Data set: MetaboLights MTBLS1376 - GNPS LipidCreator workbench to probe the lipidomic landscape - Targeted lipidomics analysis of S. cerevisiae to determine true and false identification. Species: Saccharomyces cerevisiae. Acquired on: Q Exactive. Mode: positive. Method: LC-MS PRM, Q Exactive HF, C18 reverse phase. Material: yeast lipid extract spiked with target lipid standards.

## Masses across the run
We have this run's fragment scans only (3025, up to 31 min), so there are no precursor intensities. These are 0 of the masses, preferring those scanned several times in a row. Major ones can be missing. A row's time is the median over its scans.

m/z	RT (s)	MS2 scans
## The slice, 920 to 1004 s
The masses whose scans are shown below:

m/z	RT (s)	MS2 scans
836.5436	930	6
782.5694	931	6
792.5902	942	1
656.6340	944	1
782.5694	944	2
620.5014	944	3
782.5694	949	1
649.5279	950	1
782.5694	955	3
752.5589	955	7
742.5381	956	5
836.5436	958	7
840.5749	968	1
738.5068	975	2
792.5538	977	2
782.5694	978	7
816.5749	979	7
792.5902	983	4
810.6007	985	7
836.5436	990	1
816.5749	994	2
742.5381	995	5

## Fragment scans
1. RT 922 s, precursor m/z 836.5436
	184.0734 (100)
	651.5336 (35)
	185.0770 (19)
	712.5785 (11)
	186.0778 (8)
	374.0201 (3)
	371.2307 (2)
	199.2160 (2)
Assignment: Level 3: PS 40:6 | C46H78NO10P | [M+H]+.

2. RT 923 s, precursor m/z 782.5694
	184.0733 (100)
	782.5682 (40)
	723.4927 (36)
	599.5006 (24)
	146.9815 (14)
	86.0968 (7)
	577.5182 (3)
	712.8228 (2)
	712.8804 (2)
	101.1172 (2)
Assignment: Ion formula C42H82NNaO8P+; adduct and structure open. Confidence 0.97. Likely class: Glycerophospholipids.
Assigned peaks: 782.5682 C42H82NNaO8P+ (precursor); 723.4927 C39H73NaO8P+ loss of C3H9N; 599.5006 C37H68NaO4+; 146.9815 C2H5NaO4P+; 86.0968 C5H12N+

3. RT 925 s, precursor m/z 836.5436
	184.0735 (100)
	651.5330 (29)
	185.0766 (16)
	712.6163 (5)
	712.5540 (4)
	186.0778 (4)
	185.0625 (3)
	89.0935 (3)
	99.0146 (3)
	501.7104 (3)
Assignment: Likely formula C46H78NO10P ([M+H]+, ion C46H79NO10P+). Confidence 0.92. Likely class: Glycerophospholipids. This scan alone may not settle the call.

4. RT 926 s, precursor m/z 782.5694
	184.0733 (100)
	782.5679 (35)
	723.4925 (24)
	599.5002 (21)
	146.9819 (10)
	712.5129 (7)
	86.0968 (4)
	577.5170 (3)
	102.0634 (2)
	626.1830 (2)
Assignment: Ion formula C42H82NNaO8P+; adduct and structure open. Confidence 0.97. Likely class: Glycerophospholipids.
Assigned peaks: 782.5679 C42H82NNaO8P+ (precursor); 723.4925 C39H73NaO8P+ loss of C3H9N; 599.5002 C37H68NaO4+; 146.9819 C2H5NaO4P+; 86.0968 C5H12N+

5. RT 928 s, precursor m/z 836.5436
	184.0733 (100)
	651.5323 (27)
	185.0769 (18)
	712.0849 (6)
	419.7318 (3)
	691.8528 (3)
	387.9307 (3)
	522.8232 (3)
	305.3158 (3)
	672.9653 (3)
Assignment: Likely formula C46H78NO10P ([M+H]+, ion C46H79NO10P+). This scan alone may not settle the call. Confidence 0.92.

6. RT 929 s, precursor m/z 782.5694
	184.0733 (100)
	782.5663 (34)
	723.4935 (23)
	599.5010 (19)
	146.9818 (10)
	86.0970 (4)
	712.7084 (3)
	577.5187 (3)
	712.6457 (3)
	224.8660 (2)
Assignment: Ion formula C42H82NNaO8P+; adduct and structure open. Confidence 0.97.
Assigned peaks: 782.5663 C42H82NNaO8P+ (precursor); 723.4935 C39H73NaO8P+ loss of C3H9N; 599.5010 C37H68NaO4+; 146.9818 C2H5NaO4P+

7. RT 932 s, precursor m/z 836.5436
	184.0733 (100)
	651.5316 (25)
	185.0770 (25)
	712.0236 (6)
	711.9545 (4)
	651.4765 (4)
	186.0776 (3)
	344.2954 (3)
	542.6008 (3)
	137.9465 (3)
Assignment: Likely formula C46H78NO10P ([M+H]+, ion C46H79NO10P+). Confidence 0.95.

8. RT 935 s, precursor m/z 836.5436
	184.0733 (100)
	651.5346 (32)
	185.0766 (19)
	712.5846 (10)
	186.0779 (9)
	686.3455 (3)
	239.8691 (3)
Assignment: PS 40:6, C46H78NO10P, [M+H]+; phosphatidylserine by its class-specific fragments. Only the total of carbons and double bonds is known.

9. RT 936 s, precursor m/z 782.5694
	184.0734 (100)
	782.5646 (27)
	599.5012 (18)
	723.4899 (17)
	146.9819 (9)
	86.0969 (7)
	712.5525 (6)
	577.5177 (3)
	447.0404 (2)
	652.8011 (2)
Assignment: Ion formula C42H82NNaO8P+; adduct and structure open. Confidence 0.97. Likely class: Glycerophospholipids.
Assigned peaks: 782.5646 C42H82NNaO8P+ (precursor); 599.5012 C37H68NaO4+; 146.9819 C2H5NaO4P+; 86.0969 C5H12N+

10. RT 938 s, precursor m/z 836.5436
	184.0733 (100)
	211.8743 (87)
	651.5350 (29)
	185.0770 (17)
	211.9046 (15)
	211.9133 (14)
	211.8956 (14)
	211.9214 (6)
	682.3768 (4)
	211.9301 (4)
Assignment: Ion formula C46H79NO10P+; adduct and structure open. This scan alone may not settle the call.

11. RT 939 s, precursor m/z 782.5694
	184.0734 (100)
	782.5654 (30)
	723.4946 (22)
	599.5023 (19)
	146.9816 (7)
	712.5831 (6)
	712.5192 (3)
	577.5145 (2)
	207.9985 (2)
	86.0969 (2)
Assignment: Ion formula C42H82NNaO8P+; adduct and structure open. Confidence 0.97. Likely class: Glycerophospholipids.
Assigned peaks: 782.5654 C42H82NNaO8P+ (precursor); 723.4946 C39H73NaO8P+ loss of C3H9N; 146.9816 C2H5NaO4P+

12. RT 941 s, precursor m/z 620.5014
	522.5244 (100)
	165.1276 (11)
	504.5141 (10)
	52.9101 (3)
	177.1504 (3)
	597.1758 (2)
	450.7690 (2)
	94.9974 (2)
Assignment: A weak lead: CerP 34:0;O2, C34H70NO6P, [M+H]+. Confidence 0.65.
Assigned peaks: 522.5244 C34H68NO2+ loss of H3PO4; 165.1276 C11H17O+

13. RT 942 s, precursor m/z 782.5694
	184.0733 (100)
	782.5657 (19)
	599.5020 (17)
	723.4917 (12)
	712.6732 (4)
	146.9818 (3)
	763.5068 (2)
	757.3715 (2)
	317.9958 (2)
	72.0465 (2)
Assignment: Ion formula C42H82NNaO8P+; adduct and structure open. Confidence 0.97.
Assigned peaks: 782.5657 C42H82NNaO8P+ (precursor); 599.5020 C37H68NaO4+

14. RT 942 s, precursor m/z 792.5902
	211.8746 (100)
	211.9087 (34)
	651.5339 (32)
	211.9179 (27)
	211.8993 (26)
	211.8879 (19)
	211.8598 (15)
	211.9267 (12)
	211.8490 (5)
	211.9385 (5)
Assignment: Tentative composition C46H83NO7P+. Much of the strong signal is not assigned to this ion.

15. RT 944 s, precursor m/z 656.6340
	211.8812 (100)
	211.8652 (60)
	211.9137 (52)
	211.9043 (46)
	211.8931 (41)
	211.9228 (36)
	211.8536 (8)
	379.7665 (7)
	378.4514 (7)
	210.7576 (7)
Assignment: Likely inorganic or metal-containing ion. This scan alone may not settle the call. Confidence 0.78.

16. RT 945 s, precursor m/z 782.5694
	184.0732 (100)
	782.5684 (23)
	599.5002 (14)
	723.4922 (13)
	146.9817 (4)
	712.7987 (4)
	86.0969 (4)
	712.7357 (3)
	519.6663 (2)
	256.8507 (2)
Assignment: Ion formula C42H82NNaO8P+; adduct and structure open. Confidence 0.97. Likely class: Glycerophospholipids.
Assigned peaks: 782.5684 C42H82NNaO8P+ (precursor); 723.4922 C39H73NaO8P+ loss of C3H9N; 599.5002 C37H68NaO4+; 146.9817 C2H5NaO4P+

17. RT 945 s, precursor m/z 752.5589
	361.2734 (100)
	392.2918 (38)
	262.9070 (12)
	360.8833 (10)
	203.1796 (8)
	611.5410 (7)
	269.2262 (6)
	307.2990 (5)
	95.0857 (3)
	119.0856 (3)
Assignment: Lipid PE O-38:5 (C43H78NO7P, [M+H]+); chains and positions are not fixed. Confidence 0.95.
Assigned peaks: 611.5410 C41H71O3+; 392.2918 C20H43NO4P+; 361.2734 C23H37O3+; 307.2990 C21H39O+; 269.2262 C20H29+; 203.1796 C15H23+

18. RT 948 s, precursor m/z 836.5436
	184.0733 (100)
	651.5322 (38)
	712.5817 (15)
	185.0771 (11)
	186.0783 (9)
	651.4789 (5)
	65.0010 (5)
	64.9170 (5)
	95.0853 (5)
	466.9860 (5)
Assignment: Fragments are those of a phosphatidylserine. Mass fits PS 40:6, C46H78NO10P, as [M+H]+. Only the total of carbons and double bonds is known.
Assigned peaks: 651.4789 C45H63O3+; 95.0853 C7H11+

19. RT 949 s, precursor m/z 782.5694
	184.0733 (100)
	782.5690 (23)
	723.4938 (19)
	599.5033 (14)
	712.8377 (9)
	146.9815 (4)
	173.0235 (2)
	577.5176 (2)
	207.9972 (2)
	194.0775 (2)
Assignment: Likely formula C44H80NO8P ([M+H]+, ion C44H81NO8P+). Confidence 0.95.
Assigned peaks: 782.5690 C44H81NO8P+ (precursor); 599.5033 C39H67O4+

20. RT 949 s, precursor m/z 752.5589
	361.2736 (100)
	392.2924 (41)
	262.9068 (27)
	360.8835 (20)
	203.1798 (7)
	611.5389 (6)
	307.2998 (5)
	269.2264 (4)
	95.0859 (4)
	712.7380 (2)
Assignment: Lipid PE O-38:5 (C43H78NO7P, [M+H]+); chains and positions are not fixed. Confidence 0.93.
Assigned peaks: 611.5389 C41H71O3+; 392.2924 C20H43NO4P+; 361.2736 C23H37O3+; 307.2998 C21H39O+; 269.2264 C20H29+; 203.1798 C15H23+

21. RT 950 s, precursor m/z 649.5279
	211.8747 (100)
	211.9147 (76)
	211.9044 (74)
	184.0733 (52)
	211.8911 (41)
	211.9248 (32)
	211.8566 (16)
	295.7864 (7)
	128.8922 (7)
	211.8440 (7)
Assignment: Lipid: SM 30:0;O2 (C35H73N2O6P, [M+H]+). Only the total of carbons and double bonds is known.

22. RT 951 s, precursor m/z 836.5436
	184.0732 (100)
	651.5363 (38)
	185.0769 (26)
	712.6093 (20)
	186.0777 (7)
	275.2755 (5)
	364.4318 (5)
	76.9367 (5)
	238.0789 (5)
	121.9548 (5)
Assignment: [M+H]+ of PS 40:6, C46H78NO10P (rule-based lipid annotation).
Assigned peaks: 651.5363 C43H71O4+

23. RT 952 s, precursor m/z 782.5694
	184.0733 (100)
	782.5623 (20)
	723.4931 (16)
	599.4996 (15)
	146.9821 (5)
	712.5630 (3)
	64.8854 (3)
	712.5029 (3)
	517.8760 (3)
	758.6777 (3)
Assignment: Lipid PC 36:4 (C44H80NO8P, [M+H]+); chains and positions are not fixed. Confidence 0.97.

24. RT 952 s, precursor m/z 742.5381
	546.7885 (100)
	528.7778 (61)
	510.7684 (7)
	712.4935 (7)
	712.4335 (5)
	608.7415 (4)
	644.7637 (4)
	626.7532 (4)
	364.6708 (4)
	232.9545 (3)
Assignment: Tentative composition C41H77NO8P+. The call may need more than this one scan. Much of the strong signal is not assigned to this ion.

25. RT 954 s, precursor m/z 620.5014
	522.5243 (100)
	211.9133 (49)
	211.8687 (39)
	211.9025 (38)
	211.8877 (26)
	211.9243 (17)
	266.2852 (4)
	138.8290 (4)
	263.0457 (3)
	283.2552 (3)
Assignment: Likely formula C34H70NO6P ([M+H]+, ion C34H71NO6P+). Much of the strong signal is not assigned to this ion.

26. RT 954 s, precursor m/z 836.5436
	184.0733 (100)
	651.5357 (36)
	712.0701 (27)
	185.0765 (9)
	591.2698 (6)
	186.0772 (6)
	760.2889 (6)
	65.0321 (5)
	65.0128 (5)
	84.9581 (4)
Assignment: PS 40:6, C46H78NO10P, [M+H]+; phosphatidylserine by its class-specific fragments.
Assigned peaks: 651.5357 C43H71O4+

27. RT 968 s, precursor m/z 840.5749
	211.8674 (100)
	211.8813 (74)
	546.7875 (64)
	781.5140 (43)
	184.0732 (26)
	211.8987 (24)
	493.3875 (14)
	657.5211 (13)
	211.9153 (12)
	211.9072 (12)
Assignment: Tentative composition C46H83NO10P+. Much of the strong signal is not assigned to this ion.

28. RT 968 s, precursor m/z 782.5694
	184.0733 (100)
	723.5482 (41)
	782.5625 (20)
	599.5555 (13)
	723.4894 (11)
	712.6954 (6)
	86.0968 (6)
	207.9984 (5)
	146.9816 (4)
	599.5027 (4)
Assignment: Likely formula C44H80NO8P ([M+H]+, ion C44H81NO8P+). Confidence 0.88. Likely class: Glycerophospholipids.
Assigned peaks: 782.5625 C44H81NO8P+ (precursor); 599.5027 C39H67O4+; 86.0968 C5H12N+

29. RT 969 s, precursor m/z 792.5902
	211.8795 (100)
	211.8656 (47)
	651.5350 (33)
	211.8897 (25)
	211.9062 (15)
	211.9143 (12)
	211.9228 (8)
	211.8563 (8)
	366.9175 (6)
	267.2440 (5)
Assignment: Tentative composition C46H83NO7P+. Much of the strong signal is not assigned to this ion.

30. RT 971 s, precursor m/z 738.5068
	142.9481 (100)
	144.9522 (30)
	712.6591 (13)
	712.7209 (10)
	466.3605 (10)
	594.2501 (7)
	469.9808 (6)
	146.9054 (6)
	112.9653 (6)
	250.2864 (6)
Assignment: Tentative composition C41H73NO8P+. Much of the strong signal is not assigned to this ion.

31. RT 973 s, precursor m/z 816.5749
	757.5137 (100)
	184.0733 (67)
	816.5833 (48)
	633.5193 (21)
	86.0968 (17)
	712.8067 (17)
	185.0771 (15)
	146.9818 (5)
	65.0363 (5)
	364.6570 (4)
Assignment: Tentative composition C44H83NO10P+.

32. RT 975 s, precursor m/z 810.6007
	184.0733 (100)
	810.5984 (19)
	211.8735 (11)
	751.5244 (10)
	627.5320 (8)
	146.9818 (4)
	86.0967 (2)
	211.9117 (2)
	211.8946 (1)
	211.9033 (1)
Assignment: Ion formula C44H86NNaO8P+; adduct and structure open. Confidence 0.95. Likely class: Glycerophospholipids.
Assigned peaks: 810.5984 C44H86NNaO8P+ (precursor); 751.5244 C41H77NaO8P+ loss of C3H9N; 627.5320 C39H72NaO4+

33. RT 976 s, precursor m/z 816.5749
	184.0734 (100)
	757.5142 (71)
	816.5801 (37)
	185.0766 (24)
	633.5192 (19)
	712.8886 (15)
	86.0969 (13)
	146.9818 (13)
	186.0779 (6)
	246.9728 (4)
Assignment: A weak lead: PC 36:3;O2, C44H82NO10P, [M+H]+.

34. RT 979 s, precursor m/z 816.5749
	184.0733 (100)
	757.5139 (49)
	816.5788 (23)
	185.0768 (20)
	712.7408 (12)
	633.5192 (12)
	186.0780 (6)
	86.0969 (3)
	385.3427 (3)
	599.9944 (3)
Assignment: A weak lead: PC 36:3;O2, C44H82NO10P, [M+H]+. Confidence 0.63.

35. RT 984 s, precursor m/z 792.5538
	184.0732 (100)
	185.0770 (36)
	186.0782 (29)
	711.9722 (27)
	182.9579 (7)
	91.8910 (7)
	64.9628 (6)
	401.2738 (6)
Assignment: Tentative composition C45H79NO8P+. Confidence 0.88. Likely class: Glycerophospholipids. This scan alone may not settle the call.

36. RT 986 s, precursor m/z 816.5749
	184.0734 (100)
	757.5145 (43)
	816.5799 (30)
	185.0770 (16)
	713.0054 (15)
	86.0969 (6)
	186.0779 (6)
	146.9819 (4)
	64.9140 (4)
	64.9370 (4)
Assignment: A weak lead: PC 36:3;O2, C44H82NO10P, [M+H]+. Confidence 0.62.
Assigned peaks: 816.5799 C44H83NO10P+ (precursor); 86.0969 C5H12N+

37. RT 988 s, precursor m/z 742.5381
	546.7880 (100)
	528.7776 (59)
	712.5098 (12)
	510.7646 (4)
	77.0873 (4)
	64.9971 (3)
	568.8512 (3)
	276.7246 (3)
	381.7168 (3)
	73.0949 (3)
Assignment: Tentative composition C41H77NO8P+. The call may need more than this one scan. Much of the strong signal is not assigned to this ion.

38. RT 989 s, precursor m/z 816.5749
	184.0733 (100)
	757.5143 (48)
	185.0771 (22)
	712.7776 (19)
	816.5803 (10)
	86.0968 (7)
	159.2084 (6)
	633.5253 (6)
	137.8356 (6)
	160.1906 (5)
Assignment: A weak lead: PC 36:3;O2, C44H82NO10P, [M+H]+. Confidence 0.62.
Assigned peaks: 816.5803 C44H83NO10P+ (precursor); 633.5253 C43H69O3+; 86.0968 C5H12N+

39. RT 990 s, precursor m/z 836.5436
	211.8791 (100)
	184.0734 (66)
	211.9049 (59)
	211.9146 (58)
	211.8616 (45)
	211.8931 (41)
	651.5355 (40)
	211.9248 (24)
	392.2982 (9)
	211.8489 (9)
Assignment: Ion formula C46H79NO10P+; adduct and structure open. Much of the strong signal is not assigned to this ion.

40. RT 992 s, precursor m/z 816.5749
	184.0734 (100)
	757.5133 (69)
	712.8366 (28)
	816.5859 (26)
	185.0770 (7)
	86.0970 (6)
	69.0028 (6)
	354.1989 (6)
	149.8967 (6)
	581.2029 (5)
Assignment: A weak lead: PC 36:3;O2, C44H82NO10P, [M+H]+. Confidence 0.61.
Assigned peaks: 86.0970 C5H12N+

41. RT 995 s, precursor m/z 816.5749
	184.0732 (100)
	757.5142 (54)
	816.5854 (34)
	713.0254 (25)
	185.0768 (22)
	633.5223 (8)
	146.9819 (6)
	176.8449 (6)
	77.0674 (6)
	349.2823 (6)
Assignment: A weak lead: PC 36:3;O2, C44H82NO10P, [M+H]+.

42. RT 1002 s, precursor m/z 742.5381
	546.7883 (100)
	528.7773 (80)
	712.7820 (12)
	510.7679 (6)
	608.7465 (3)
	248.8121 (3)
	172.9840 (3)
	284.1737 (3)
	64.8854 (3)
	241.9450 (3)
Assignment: Tentative composition C41H77NO8P+. The call may need more than this one scan. Much of the strong signal is not assigned to this ion.

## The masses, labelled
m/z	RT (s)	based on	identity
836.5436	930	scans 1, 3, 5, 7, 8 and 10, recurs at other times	PS 40:6, C46H78NO10P [M+H]+ (perhaps background, or a peak's tail)
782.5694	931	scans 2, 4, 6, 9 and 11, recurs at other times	C42H82NNaO8P+ (perhaps background, or a peak's tail)
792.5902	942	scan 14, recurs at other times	tentatively C46H83NO7P+ (the spectrum may be mixed) (perhaps background, or a peak's tail)
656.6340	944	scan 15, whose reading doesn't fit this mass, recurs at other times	unknown (perhaps background, or a peak's tail)
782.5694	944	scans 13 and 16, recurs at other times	C42H82NNaO8P+ (perhaps background, or a peak's tail)
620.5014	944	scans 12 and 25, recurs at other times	tentatively CerP 34:0;O2, C34H70NO6P [M+H]+ (perhaps background, or a peak's tail)
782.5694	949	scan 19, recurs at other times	probably C44H80NO8P [M+H]+ (perhaps background, or a peak's tail)
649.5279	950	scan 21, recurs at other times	SM 30:0;O2, C35H73N2O6P [M+H]+ (perhaps background, or a peak's tail)
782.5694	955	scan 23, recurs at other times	PC 36:4, C44H80NO8P [M+H]+ (perhaps background, or a peak's tail)
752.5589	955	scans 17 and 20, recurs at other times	PE O-38:5, C43H78NO7P [M+H]+ (perhaps background, or a peak's tail)
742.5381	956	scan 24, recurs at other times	tentatively C41H77NO8P+ (the spectrum may be mixed) (perhaps background, or a peak's tail)
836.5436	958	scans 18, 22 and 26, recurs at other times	PS 40:6, C46H78NO10P [M+H]+ (perhaps background, or a peak's tail)
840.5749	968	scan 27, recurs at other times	tentatively C46H83NO10P+ (the spectrum may be mixed) (perhaps background, or a peak's tail)
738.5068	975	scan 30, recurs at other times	tentatively C41H73NO8P+ (the spectrum may be mixed) (perhaps background, or a peak's tail)
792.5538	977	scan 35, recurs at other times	tentatively C45H79NO8P+ (perhaps background, or a peak's tail)
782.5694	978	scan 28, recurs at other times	probably C44H80NO8P [M+H]+ (perhaps background, or a peak's tail)
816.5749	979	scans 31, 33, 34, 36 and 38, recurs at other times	tentatively PC 36:3;O2, C44H82NO10P [M+H]+ (perhaps background, or a peak's tail)
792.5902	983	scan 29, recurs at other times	tentatively C46H83NO7P+ (the spectrum may be mixed) (perhaps background, or a peak's tail)
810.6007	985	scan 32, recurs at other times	C44H86NNaO8P+ (perhaps background, or a peak's tail)
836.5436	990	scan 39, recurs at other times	probably C46H79NO10P+ (the spectrum may be mixed) (perhaps background, or a peak's tail)
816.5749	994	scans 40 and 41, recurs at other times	tentatively PC 36:3;O2, C44H82NO10P [M+H]+ (perhaps background, or a peak's tail)
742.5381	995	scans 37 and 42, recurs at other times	tentatively C41H77NO8P+ (the spectrum may be mixed) (perhaps background, or a peak's tail)